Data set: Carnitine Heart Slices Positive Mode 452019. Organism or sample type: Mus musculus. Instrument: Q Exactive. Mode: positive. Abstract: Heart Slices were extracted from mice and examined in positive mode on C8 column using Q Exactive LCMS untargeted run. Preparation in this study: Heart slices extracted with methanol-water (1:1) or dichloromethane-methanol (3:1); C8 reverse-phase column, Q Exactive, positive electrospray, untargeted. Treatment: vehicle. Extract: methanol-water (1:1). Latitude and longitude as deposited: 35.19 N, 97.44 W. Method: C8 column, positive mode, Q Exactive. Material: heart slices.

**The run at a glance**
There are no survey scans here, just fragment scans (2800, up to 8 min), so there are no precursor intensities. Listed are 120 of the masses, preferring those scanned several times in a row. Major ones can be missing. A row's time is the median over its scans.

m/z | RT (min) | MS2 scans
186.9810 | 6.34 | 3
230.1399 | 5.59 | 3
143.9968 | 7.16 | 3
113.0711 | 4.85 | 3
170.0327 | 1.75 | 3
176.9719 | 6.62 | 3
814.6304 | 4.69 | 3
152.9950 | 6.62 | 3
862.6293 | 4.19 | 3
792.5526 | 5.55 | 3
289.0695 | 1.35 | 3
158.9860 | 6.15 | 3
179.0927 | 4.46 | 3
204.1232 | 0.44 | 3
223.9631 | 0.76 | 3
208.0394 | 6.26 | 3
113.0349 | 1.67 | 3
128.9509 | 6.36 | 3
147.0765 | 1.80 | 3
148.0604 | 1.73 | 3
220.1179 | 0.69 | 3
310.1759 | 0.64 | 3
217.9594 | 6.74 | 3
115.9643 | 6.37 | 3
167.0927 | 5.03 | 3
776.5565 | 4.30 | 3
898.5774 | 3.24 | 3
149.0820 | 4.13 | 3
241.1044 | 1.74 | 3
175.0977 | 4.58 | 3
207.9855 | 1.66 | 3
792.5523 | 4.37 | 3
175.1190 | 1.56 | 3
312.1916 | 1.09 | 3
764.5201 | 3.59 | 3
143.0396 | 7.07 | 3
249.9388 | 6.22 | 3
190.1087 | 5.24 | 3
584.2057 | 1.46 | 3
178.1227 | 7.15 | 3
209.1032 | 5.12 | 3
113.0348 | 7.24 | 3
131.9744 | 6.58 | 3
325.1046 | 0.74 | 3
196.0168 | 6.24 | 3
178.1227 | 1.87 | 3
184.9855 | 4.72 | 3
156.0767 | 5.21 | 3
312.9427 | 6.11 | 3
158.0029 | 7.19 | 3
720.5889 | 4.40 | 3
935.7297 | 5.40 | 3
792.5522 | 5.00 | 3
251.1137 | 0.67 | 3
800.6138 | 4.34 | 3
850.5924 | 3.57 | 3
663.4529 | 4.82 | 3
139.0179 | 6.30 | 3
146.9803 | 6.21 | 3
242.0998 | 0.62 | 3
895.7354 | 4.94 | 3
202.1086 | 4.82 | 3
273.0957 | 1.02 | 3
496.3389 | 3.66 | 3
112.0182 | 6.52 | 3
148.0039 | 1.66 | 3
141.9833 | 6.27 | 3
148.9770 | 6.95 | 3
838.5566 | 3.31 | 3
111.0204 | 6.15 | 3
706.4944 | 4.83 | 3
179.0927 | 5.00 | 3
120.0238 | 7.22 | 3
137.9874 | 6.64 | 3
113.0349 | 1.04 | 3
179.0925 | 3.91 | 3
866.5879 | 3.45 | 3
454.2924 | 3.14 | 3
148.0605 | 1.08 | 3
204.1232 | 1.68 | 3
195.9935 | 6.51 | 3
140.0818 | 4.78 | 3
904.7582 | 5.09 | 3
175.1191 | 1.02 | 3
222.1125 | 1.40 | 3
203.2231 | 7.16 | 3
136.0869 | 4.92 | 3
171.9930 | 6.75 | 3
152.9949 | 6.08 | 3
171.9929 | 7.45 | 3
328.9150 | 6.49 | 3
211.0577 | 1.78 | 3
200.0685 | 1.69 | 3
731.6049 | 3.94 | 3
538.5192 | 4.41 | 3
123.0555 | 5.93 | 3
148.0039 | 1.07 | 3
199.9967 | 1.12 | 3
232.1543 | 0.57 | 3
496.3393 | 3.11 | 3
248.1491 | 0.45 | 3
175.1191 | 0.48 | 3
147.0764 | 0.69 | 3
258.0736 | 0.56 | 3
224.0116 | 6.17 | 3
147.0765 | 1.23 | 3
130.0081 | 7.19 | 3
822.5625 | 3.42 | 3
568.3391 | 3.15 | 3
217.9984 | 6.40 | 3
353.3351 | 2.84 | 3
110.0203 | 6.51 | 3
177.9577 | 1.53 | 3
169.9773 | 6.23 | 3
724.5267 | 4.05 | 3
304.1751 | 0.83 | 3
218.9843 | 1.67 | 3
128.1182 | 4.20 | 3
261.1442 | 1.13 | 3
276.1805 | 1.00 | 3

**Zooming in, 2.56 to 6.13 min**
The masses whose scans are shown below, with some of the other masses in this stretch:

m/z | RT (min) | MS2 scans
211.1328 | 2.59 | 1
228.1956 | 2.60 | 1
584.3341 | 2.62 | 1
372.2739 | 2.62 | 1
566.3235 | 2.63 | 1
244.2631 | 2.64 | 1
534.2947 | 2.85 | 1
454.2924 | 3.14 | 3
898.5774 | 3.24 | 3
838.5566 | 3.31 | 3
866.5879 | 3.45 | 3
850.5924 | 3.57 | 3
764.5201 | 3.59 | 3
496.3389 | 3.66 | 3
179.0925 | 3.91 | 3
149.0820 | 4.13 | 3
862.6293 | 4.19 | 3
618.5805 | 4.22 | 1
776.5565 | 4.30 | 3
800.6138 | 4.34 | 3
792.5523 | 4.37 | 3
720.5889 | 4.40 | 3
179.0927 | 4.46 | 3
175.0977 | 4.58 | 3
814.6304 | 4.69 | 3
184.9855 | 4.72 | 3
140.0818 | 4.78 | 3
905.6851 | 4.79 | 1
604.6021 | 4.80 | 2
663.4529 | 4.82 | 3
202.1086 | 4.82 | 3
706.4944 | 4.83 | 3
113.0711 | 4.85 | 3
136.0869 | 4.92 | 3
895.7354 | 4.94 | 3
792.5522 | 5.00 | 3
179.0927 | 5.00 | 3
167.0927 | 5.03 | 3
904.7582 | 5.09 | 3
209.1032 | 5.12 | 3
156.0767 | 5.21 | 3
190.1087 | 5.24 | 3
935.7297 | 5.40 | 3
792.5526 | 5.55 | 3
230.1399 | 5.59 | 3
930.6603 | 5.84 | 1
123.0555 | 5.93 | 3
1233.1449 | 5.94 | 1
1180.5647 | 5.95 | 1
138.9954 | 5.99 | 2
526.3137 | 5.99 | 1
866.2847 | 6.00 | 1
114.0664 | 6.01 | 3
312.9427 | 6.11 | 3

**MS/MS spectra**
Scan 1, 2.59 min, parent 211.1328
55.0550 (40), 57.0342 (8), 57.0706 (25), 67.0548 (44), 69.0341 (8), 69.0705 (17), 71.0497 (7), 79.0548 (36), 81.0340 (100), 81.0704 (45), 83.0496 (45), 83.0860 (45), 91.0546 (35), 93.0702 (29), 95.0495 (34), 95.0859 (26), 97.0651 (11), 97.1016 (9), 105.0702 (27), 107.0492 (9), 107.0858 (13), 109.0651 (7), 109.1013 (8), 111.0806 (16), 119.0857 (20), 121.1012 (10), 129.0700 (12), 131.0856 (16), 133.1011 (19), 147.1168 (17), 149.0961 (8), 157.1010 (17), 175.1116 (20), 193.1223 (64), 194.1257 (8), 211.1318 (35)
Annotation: Ion formula C12H19O3+; adduct and structure open. Estimated probability 1.00.
Assigned peaks:
- m/z 211.1318 C12H19O3+ (precursor)
- m/z 193.1223 C12H17O2+
- m/z 175.1116 C12H15O+
- m/z 157.1010 C12H13+
- m/z 149.0961 C10H13O+
- m/z 147.1168 C11H15+
- m/z 133.1011 C10H13+
- m/z 131.0856 C10H11+
- m/z 129.0700 C10H9+
- m/z 121.1012 C9H13+
- m/z 119.0857 C9H11+
- m/z 111.0806 C7H11O+
- m/z 109.1013 C8H13+
- m/z 109.0651 C7H9O+
- m/z 107.0858 C8H11+
- m/z 107.0492 C7H7O+
- m/z 105.0702 C8H9+
- m/z 97.1016 C7H13+
- m/z 97.0651 C6H9O+
- m/z 95.0859 C7H11+
- m/z 95.0495 C6H7O+
- m/z 93.0702 C7H9+
- m/z 91.0546 C7H7+
- m/z 83.0860 C6H11+
- m/z 83.0496 C5H7O+
- m/z 81.0704 C6H9+
- m/z 81.0340 C5H5O+
- m/z 79.0548 C6H7+
- m/z 71.0497 C4H7O+
- m/z 69.0705 C5H9+
- m/z 69.0341 C4H5O+
- m/z 67.0548 C5H7+
- m/z 57.0706 C4H9+
- m/z 57.0342 C3H5O+
- m/z 55.0550 C4H7+
Structure candidates for C12H18O3 [M+H]+, most likely first:
- 0.47 2-furan-octanoic acid, O=C(O)CCCCCCCc1ccco1
- 0.53 something else

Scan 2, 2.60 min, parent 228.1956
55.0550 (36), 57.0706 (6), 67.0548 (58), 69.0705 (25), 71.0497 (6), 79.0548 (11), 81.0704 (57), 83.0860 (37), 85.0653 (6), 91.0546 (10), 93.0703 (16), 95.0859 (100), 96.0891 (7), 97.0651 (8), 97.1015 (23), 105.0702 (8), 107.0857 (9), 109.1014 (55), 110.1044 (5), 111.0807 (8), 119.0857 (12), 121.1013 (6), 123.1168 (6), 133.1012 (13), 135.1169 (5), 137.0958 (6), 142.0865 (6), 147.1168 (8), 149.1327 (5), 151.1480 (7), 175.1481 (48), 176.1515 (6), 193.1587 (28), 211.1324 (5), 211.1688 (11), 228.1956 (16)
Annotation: Ion formula C13H26NO2+; adduct and structure open. Estimated probability 0.99.
Assigned peaks:
- m/z 228.1956 C13H26NO2+ (precursor)
- m/z 193.1587 C13H21O+
- m/z 175.1481 C13H19+
- m/z 151.1480 C11H19+
- m/z 149.1327 C11H17+
- m/z 147.1168 C11H15+
- m/z 135.1169 C10H15+
- m/z 133.1012 C10H13+
- m/z 123.1168 C9H15+
- m/z 121.1013 C9H13+
- m/z 119.0857 C9H11+
- m/z 111.0807 C7H11O+
- m/z 109.1014 C8H13+
- m/z 107.0857 C8H11+
- m/z 105.0702 C8H9+
- m/z 97.1015 C7H13+
- m/z 97.0651 C6H9O+
- m/z 95.0859 C7H11+
- m/z 93.0703 C7H9+
- m/z 91.0546 C7H7+
- m/z 85.0653 C5H9O+
- m/z 83.0860 C6H11+
- m/z 81.0704 C6H9+
- m/z 79.0548 C6H7+
- m/z 71.0497 C4H7O+
- m/z 69.0705 C5H9+
- m/z 67.0548 C5H7+
- m/z 57.0706 C4H9+
- m/z 55.0550 C4H7+

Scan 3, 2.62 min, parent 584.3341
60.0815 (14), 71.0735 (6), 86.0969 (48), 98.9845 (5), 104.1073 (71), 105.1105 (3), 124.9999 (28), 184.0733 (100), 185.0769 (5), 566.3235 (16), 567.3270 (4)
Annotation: Tentatively the lipid LPC 22:6;O (C30H50NO8P, [M+H]+). Estimated probability 0.59.
Assigned peaks:
- m/z 566.3235 C30H49NO7P+
- m/z 184.0733 C5H15NO4P+
- m/z 124.9999 C2H6O4P+
- m/z 104.1073 C5H14NO+
- m/z 98.9845 H4O4P+
- m/z 86.0969 C5H12N+
- m/z 60.0815 C3H10N+

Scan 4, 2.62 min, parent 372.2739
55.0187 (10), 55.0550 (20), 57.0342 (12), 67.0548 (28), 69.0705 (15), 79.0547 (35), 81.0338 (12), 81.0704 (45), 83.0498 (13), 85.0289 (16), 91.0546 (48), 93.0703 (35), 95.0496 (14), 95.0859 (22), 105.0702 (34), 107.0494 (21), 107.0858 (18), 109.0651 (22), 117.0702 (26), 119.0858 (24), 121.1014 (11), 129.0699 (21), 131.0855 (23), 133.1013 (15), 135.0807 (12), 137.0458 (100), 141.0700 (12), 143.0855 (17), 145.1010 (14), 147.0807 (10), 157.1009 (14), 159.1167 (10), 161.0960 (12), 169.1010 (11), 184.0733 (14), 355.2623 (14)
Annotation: Ion formula C20H38NO5+; adduct and structure open. Estimated probability 0.90.
Assigned peaks:
- m/z 169.1010 C13H13+
- m/z 161.0960 C11H13O+
- m/z 159.1167 C12H15+
- m/z 157.1009 C12H13+
- m/z 147.0807 C10H11O+
- m/z 145.1010 C11H13+
- m/z 143.0855 C11H11+
- m/z 141.0700 C11H9+
- m/z 137.0458 C4H9O5+
- m/z 135.0807 C9H11O+
- m/z 133.1013 C10H13+
- m/z 131.0855 C10H11+
- m/z 129.0699 C10H9+
- m/z 121.1014 C9H13+
- m/z 119.0858 C9H11+
- m/z 117.0702 C9H9+
- m/z 109.0651 C7H9O+
- m/z 107.0858 C8H11+
- m/z 107.0494 C7H7O+
- m/z 105.0702 C8H9+
- m/z 95.0859 C7H11+
- m/z 95.0496 C6H7O+
- m/z 93.0703 C7H9+
- m/z 91.0546 C7H7+
- m/z 85.0289 C4H5O2+
- m/z 83.0498 C5H7O+
- m/z 81.0704 C6H9+
- m/z 81.0338 C5H5O+
- m/z 79.0547 C6H7+
- m/z 69.0705 C5H9+
- m/z 67.0548 C5H7+
- m/z 57.0342 C3H5O+
- m/z 55.0550 C4H7+
- m/z 55.0187 C3H3O+
Structure candidates for C20H34O5 [M+NH4]+, most likely first:
- 0.23 alprostadil, CCCCCC(O)C=CC1C(O)CC(=O)C1CCCCCCC(=O)O
- 0.05 Prostaglandin H1, CCCCCC(O)C=CC1C2CC(OO2)C1CCCCCCC(=O)O
- 0.72 something else

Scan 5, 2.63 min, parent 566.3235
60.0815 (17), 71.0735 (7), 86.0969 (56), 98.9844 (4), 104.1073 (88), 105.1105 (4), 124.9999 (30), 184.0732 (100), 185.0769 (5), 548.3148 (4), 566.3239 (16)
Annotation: Appears at about the same time as scan 3, and the two masses fit one molecule, C30H50NO8P, as [M+H]+ there and [M+H-H2O]+ here. From this scan alone: Ion formula C28H50NNaO7P+; adduct and structure open. Estimated probability 0.98. Class: Glycerophospholipids.
Assigned peaks:
- m/z 566.3239 C28H50NNaO7P+ (precursor)
- m/z 104.1073 C5H14NO+
- m/z 86.0969 C5H12N+
- m/z 60.0815 C3H10N+

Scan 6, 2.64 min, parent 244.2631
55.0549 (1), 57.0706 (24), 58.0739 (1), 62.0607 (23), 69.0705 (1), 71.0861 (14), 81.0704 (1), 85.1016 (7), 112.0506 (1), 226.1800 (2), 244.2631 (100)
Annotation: C15H34NO+; most likely C15H33NO as [M+H]+. No structure assigned. Estimated probability 0.98.
Assigned peaks:
- m/z 244.2631 C15H34NO+ (precursor)
- m/z 85.1016 C6H13+
- m/z 81.0704 C6H9+
- m/z 71.0861 C5H11+
- m/z 62.0607 C2H8NO+
- m/z 57.0706 C4H9+
Structure candidates for C15H33NO [M+H]+, most likely first:
- 0.16 2-(tridecan-2-ylamino)ethanol, CCCCCCCCCCCC(C)NCCO
- 0.84 something else

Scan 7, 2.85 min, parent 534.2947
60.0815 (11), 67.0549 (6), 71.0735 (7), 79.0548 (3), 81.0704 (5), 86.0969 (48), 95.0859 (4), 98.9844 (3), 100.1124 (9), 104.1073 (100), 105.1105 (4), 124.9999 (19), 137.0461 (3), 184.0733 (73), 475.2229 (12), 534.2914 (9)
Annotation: Tentatively the lipid LPC 16:0 (C24H50NO7P, [M+K]+). Estimated probability 0.54.
Assigned peaks:
- m/z 534.2914 C24H50KNO7P+ (precursor)
- m/z 475.2229 C21H41KO7P+
- m/z 104.1073 C5H14NO+
- m/z 100.1124 C6H14N+
- m/z 86.0969 C5H12N+
- m/z 81.0704 C6H9+
- m/z 67.0549 C5H7+
- m/z 60.0815 C3H10N+

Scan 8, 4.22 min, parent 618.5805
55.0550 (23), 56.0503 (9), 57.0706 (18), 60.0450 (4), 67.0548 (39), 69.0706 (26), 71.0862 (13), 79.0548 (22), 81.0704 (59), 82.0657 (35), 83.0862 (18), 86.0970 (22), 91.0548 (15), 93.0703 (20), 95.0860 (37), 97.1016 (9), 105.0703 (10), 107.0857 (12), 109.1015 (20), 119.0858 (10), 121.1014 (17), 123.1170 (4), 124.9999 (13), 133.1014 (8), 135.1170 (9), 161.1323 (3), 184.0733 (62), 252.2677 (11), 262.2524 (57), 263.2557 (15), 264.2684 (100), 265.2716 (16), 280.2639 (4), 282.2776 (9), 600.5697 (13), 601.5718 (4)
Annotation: Low-mass fragments fit 135.1170 C10H15+, 133.1014 C10H13+, 121.1014 C9H13+, 119.0858 C9H11+, 109.1015 C8H13+, 107.0857 C8H11+, 105.0703 C8H9+, 97.1016 C7H13+, 95.0860 C7H11+, 93.0703 C7H9+, 91.0548 C7H7+, 86.0970 C5H12N+, 83.0862 C6H11+, 82.0657 C5H8N+, 81.0704 C6H9+, 79.0548 C6H7+, 71.0862 C5H11+, 69.0706 C5H9+, 67.0548 C5H7+, 57.0706 C4H9+, 56.0503 C3H6N+, 55.0550 C4H7+. Commonly read as 91.0548 (benzyl or tropylium), though other structures fit. No confident formula. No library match.

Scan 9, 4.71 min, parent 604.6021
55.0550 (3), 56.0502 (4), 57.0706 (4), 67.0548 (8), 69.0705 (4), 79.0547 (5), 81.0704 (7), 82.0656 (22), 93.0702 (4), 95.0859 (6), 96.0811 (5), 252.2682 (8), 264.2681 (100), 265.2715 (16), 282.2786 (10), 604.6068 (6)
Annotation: Ion formula C40H78NO2+; adduct and structure open.

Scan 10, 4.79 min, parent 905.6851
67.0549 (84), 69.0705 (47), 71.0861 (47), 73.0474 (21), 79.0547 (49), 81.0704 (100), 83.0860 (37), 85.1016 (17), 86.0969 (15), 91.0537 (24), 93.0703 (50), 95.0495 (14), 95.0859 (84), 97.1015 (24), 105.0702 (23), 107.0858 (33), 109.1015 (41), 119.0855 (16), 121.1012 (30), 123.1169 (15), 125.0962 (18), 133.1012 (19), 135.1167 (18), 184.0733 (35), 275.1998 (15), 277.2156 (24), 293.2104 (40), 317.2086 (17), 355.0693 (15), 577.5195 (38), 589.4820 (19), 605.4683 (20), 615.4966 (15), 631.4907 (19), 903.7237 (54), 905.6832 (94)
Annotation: Low-mass fragments fit 135.1167 C10H15+, 133.1012 C10H13+, 125.0962 C8H13O+, 123.1169 C9H15+, 121.1012 C9H13+, 119.0855 C9H11+, 109.1015 C8H13+, 107.0858 C8H11+, 105.0702 C8H9+, 97.1015 C7H13+, 95.0859 C7H11+, 95.0495 C6H7O+, 93.0703 C7H9+, 86.0969 C5H12N+, 85.1016 C6H13+, 83.0860 C6H11+, 81.0704 C6H9+, 79.0547 C6H7+, 71.0861 C5H11+, 69.0705 C5H9+, 67.0549 C5H7+. No confident formula. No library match.

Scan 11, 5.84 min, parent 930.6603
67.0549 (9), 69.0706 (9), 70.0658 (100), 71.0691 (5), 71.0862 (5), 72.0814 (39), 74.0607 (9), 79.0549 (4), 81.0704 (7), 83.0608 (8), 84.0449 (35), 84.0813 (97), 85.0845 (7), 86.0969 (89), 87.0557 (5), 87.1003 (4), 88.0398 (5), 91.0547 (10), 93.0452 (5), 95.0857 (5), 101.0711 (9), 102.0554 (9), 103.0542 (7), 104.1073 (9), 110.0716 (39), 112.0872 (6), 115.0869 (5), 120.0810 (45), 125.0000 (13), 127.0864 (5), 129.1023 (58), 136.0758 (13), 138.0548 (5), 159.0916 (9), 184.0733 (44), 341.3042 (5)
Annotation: Low-mass fragments fit 159.0916 C10H11N2+, 120.0810 C8H10N+, 112.0872 C5H10N3+, 110.0716 C5H8N3+, 104.1073 C5H14NO+, 103.0542 C8H7+, 102.0554 C4H8NO2+, 101.0711 C4H9N2O+, 91.0547 C7H7+, 87.0557 C3H7N2O+, 86.0969 C5H12N+, 84.0813 C5H10N+, 84.0449 C4H6NO+, 83.0608 C4H7N2+, 81.0704 C6H9+, 74.0607 C3H8NO+, 72.0814 C4H10N+, 71.0862 C5H11+, 70.0658 C4H8N+, 69.0706 C5H9+, 67.0549 C5H7+. Commonly read as 120.0810 (phenylalanine immonium), 110.0716 (histidine immonium), 84.0813 (lysine or pipecolate immonium), though other structures fit. No confident formula. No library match.

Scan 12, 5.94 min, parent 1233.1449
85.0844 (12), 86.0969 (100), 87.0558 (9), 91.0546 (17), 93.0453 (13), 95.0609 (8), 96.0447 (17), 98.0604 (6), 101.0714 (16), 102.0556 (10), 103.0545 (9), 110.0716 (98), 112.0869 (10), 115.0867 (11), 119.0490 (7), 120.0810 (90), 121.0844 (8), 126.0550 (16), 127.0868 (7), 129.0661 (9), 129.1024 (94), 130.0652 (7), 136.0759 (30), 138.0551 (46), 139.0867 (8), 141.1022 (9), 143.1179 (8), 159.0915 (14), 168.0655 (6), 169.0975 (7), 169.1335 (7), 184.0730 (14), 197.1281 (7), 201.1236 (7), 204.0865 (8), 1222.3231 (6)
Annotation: Low-mass fragments fit 159.0915 C10H11N2+, 130.0652 C9H8N+, 129.1024 C6H13N2O+, 129.0661 C5H9N2O2+, 127.0868 C6H11N2O+, 120.0810 C8H10N+, 115.0867 C5H11N2O+, 112.0869 C5H10N3+, 110.0716 C5H8N3+, 103.0545 C8H7+, 102.0556 C4H8NO2+, 101.0714 C4H9N2O+, 98.0604 C5H8NO+, 96.0447 C5H6NO+, 95.0609 C5H7N2+, 93.0453 C5H5N2+, 91.0546 C7H7+, 87.0558 C3H7N2O+, 86.0969 C5H12N+. Commonly read as 120.0810 (phenylalanine immonium), 110.0716 (histidine immonium), 91.0546 (benzyl or tropylium), though other structures fit. No confident formula. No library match.

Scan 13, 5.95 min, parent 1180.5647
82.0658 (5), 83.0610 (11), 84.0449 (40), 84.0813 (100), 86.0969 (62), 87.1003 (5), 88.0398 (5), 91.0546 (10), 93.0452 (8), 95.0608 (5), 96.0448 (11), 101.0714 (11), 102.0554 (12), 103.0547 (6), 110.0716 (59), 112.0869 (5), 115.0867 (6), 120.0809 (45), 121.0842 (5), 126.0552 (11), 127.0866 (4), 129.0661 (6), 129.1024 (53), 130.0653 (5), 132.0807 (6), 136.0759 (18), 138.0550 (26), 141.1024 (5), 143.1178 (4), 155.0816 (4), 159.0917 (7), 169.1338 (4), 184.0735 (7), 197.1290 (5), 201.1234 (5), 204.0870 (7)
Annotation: Low-mass fragments fit 159.0917 C10H11N2+, 132.0807 C9H10N+, 130.0653 C9H8N+, 129.0661 C5H9N2O2+, 126.0552 C6H8NO2+, 120.0809 C8H10N+, 115.0867 C5H11N2O+, 112.0869 C5H10N3+, 110.0716 C5H8N3+, 103.0547 C8H7+, 102.0554 C4H8NO2+, 101.0714 C4H9N2O+, 96.0448 C5H6NO+, 93.0452 C5H5N2+, 91.0546 C7H7+, 86.0969 C5H12N+, 84.0813 C5H10N+, 84.0449 C4H6NO+, 83.0610 C4H7N2+, 82.0658 C5H8N+. Commonly read as 120.0809 (phenylalanine immonium), 110.0716 (histidine immonium), 84.0813 (lysine or pipecolate immonium), though other structures fit. No confident formula. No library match.

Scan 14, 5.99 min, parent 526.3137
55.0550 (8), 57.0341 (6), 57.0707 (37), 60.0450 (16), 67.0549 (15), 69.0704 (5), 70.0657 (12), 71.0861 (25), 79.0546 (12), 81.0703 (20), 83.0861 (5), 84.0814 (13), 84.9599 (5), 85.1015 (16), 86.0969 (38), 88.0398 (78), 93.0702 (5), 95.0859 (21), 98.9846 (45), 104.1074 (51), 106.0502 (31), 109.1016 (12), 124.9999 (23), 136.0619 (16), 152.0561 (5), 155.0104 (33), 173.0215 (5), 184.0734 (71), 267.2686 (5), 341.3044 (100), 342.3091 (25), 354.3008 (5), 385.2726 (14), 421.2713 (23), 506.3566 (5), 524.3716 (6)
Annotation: Ion formula C24H49NO9P+; adduct and structure open. Estimated probability 1.00. Class: Glycerophospholipids.
Assigned peaks:
- m/z 421.2713 C21H42O6P+
- m/z 385.2726 C18H42O6P+
- m/z 354.3008 C21H40NO3+
- m/z 267.2686 C18H35O+
- m/z 184.0734 C5H15NO4P+
- m/z 173.0215 C3H10O6P+
- m/z 155.0104 C3H8O5P+
- m/z 152.0561 C4H10NO5+
- m/z 124.9999 C2H6O4P+
- m/z 109.1016 C8H13+
- m/z 106.0502 C3H8NO3+
- m/z 104.1074 C5H14NO+
- m/z 98.9846 H4O4P+
- m/z 95.0859 C7H11+
- m/z 93.0702 C7H9+
- m/z 88.0398 C3H6NO2+
- m/z 86.0969 C5H12N+
- m/z 85.1015 C6H13+
- m/z 84.0814 C5H10N+
- m/z 83.0861 C6H11+
- m/z 81.0703 C6H9+
- m/z 79.0546 C6H7+
- m/z 71.0861 C5H11+
- m/z 70.0657 C4H8N+
- m/z 69.0704 C5H9+
- m/z 67.0549 C5H7+
- m/z 60.0450 C2H6NO+
- m/z 57.0707 C4H9+
- m/z 57.0341 C3H5O+
- m/z 55.0550 C4H7+

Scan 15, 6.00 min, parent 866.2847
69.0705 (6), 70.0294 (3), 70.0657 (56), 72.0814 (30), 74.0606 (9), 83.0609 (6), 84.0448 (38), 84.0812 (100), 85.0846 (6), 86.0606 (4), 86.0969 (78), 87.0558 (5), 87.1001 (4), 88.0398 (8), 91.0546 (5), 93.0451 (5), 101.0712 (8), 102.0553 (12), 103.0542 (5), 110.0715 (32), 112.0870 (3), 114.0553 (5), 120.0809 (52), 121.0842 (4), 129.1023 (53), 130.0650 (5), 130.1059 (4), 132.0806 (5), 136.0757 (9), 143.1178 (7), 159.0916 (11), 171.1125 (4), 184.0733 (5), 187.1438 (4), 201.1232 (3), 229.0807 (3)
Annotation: Low-mass fragments fit 159.0916 C10H11N2+, 132.0806 C9H10N+, 130.0650 C9H8N+, 120.0809 C8H10N+, 110.0715 C5H8N3+, 103.0542 C8H7+, 102.0553 C4H8NO2+, 101.0712 C4H9N2O+, 91.0546 C7H7+, 88.0398 C3H6NO2+, 86.0969 C5H12N+, 84.0812 C5H10N+, 84.0448 C4H6NO+, 83.0609 C4H7N2+, 74.0606 C3H8NO+, 72.0814 C4H10N+, 70.0657 C4H8N+, 69.0705 C5H9+. Commonly read as 120.0809 (phenylalanine immonium), 110.0715 (histidine immonium), 84.0812 (lysine or pipecolate immonium), though other structures fit. No confident formula. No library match.

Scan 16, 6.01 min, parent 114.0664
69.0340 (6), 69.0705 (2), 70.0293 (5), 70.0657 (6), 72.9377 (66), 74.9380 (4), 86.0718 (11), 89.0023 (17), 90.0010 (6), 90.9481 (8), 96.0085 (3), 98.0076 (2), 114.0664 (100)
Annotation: Ion formula probably C4H8N3O+.

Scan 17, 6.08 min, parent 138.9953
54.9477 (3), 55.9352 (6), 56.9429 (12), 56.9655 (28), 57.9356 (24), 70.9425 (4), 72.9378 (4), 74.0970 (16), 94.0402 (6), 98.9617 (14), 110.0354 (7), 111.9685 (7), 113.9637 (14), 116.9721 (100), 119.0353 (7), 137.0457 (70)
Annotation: Reads as inorganic or metal-containing ion. Estimated probability 0.80.

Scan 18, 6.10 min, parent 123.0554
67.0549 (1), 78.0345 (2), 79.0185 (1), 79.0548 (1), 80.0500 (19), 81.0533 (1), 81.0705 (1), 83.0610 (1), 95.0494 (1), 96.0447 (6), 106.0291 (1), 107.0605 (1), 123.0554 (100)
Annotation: [M+H]+ of C6H6N2O; probably Nicotinamide, NC(=O)c1cccnc1 or a near isomer. Estimated probability 0.72. Class: Pyridines and derivatives.
Assigned peaks:
- m/z 123.0554 C6H7N2O+ (precursor)
- m/z 106.0291 C6H4NO+
- m/z 96.0447 C5H6NO+
- m/z 80.0500 C5H6N+
- m/z 78.0345 C5H4N+
Structure candidates for C6H6N2O [M+H]+, most likely first:
- 0.44 Nicotinamide, NC(=O)c1cccnc1
- 0.56 something else

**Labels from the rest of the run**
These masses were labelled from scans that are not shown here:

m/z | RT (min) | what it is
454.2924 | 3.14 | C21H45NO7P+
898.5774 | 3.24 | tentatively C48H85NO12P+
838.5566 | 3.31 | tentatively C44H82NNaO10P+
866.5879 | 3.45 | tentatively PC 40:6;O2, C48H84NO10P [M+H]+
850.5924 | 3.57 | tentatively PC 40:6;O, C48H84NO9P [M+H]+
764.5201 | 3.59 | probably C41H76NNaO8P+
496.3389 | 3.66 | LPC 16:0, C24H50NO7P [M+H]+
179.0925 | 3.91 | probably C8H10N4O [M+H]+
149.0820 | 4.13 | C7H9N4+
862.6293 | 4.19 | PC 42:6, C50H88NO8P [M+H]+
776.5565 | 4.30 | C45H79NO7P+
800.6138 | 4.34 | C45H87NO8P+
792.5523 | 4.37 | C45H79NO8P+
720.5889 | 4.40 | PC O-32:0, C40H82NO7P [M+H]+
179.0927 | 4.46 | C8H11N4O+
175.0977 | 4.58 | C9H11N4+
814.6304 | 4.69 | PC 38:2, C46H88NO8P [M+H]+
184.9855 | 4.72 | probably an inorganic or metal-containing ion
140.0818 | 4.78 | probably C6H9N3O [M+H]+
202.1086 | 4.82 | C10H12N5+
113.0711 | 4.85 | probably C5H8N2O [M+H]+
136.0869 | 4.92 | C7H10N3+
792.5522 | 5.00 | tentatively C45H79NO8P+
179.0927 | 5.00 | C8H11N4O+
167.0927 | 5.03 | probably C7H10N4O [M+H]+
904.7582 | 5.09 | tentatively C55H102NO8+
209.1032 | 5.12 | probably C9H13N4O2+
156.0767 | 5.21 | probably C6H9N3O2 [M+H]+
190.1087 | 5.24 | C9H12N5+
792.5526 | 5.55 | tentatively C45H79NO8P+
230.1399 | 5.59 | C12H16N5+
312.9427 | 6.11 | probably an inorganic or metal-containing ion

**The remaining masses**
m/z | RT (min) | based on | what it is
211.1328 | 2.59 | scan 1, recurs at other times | C12H19O3+ (perhaps background, or a peak's tail)
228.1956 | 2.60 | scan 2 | C13H26NO2+
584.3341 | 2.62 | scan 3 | tentatively LPC 22:6;O, C30H50NO8P [M+H]+
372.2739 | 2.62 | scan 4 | C20H38NO5+
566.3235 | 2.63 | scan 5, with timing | C28H50NNaO7P+, though it may just be [M+H-H2O]+ of the molecule that gives 584.3341 (tentatively LPC 22:6;O)
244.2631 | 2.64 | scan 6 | probably C15H33NO [M+H]+
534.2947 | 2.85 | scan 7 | tentatively LPC 16:0, C24H50NO7P [M+K]+
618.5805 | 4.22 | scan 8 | unlabelled
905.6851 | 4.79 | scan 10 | unlabelled
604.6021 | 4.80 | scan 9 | probably C40H78NO2+
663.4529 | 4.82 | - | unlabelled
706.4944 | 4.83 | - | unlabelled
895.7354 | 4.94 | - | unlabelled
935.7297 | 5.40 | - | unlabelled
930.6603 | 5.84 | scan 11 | unlabelled
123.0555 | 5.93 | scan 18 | likely Nicotinamide or an isomer, C6H6N2O [M+H]+
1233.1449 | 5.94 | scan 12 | unlabelled
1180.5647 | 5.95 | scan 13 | unlabelled
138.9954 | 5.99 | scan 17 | probably an inorganic or metal-containing ion
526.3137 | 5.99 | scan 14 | C24H49NO9P+
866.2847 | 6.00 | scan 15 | unlabelled
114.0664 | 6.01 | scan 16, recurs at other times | tentatively C4H8N3O+ (perhaps background, or a peak's tail)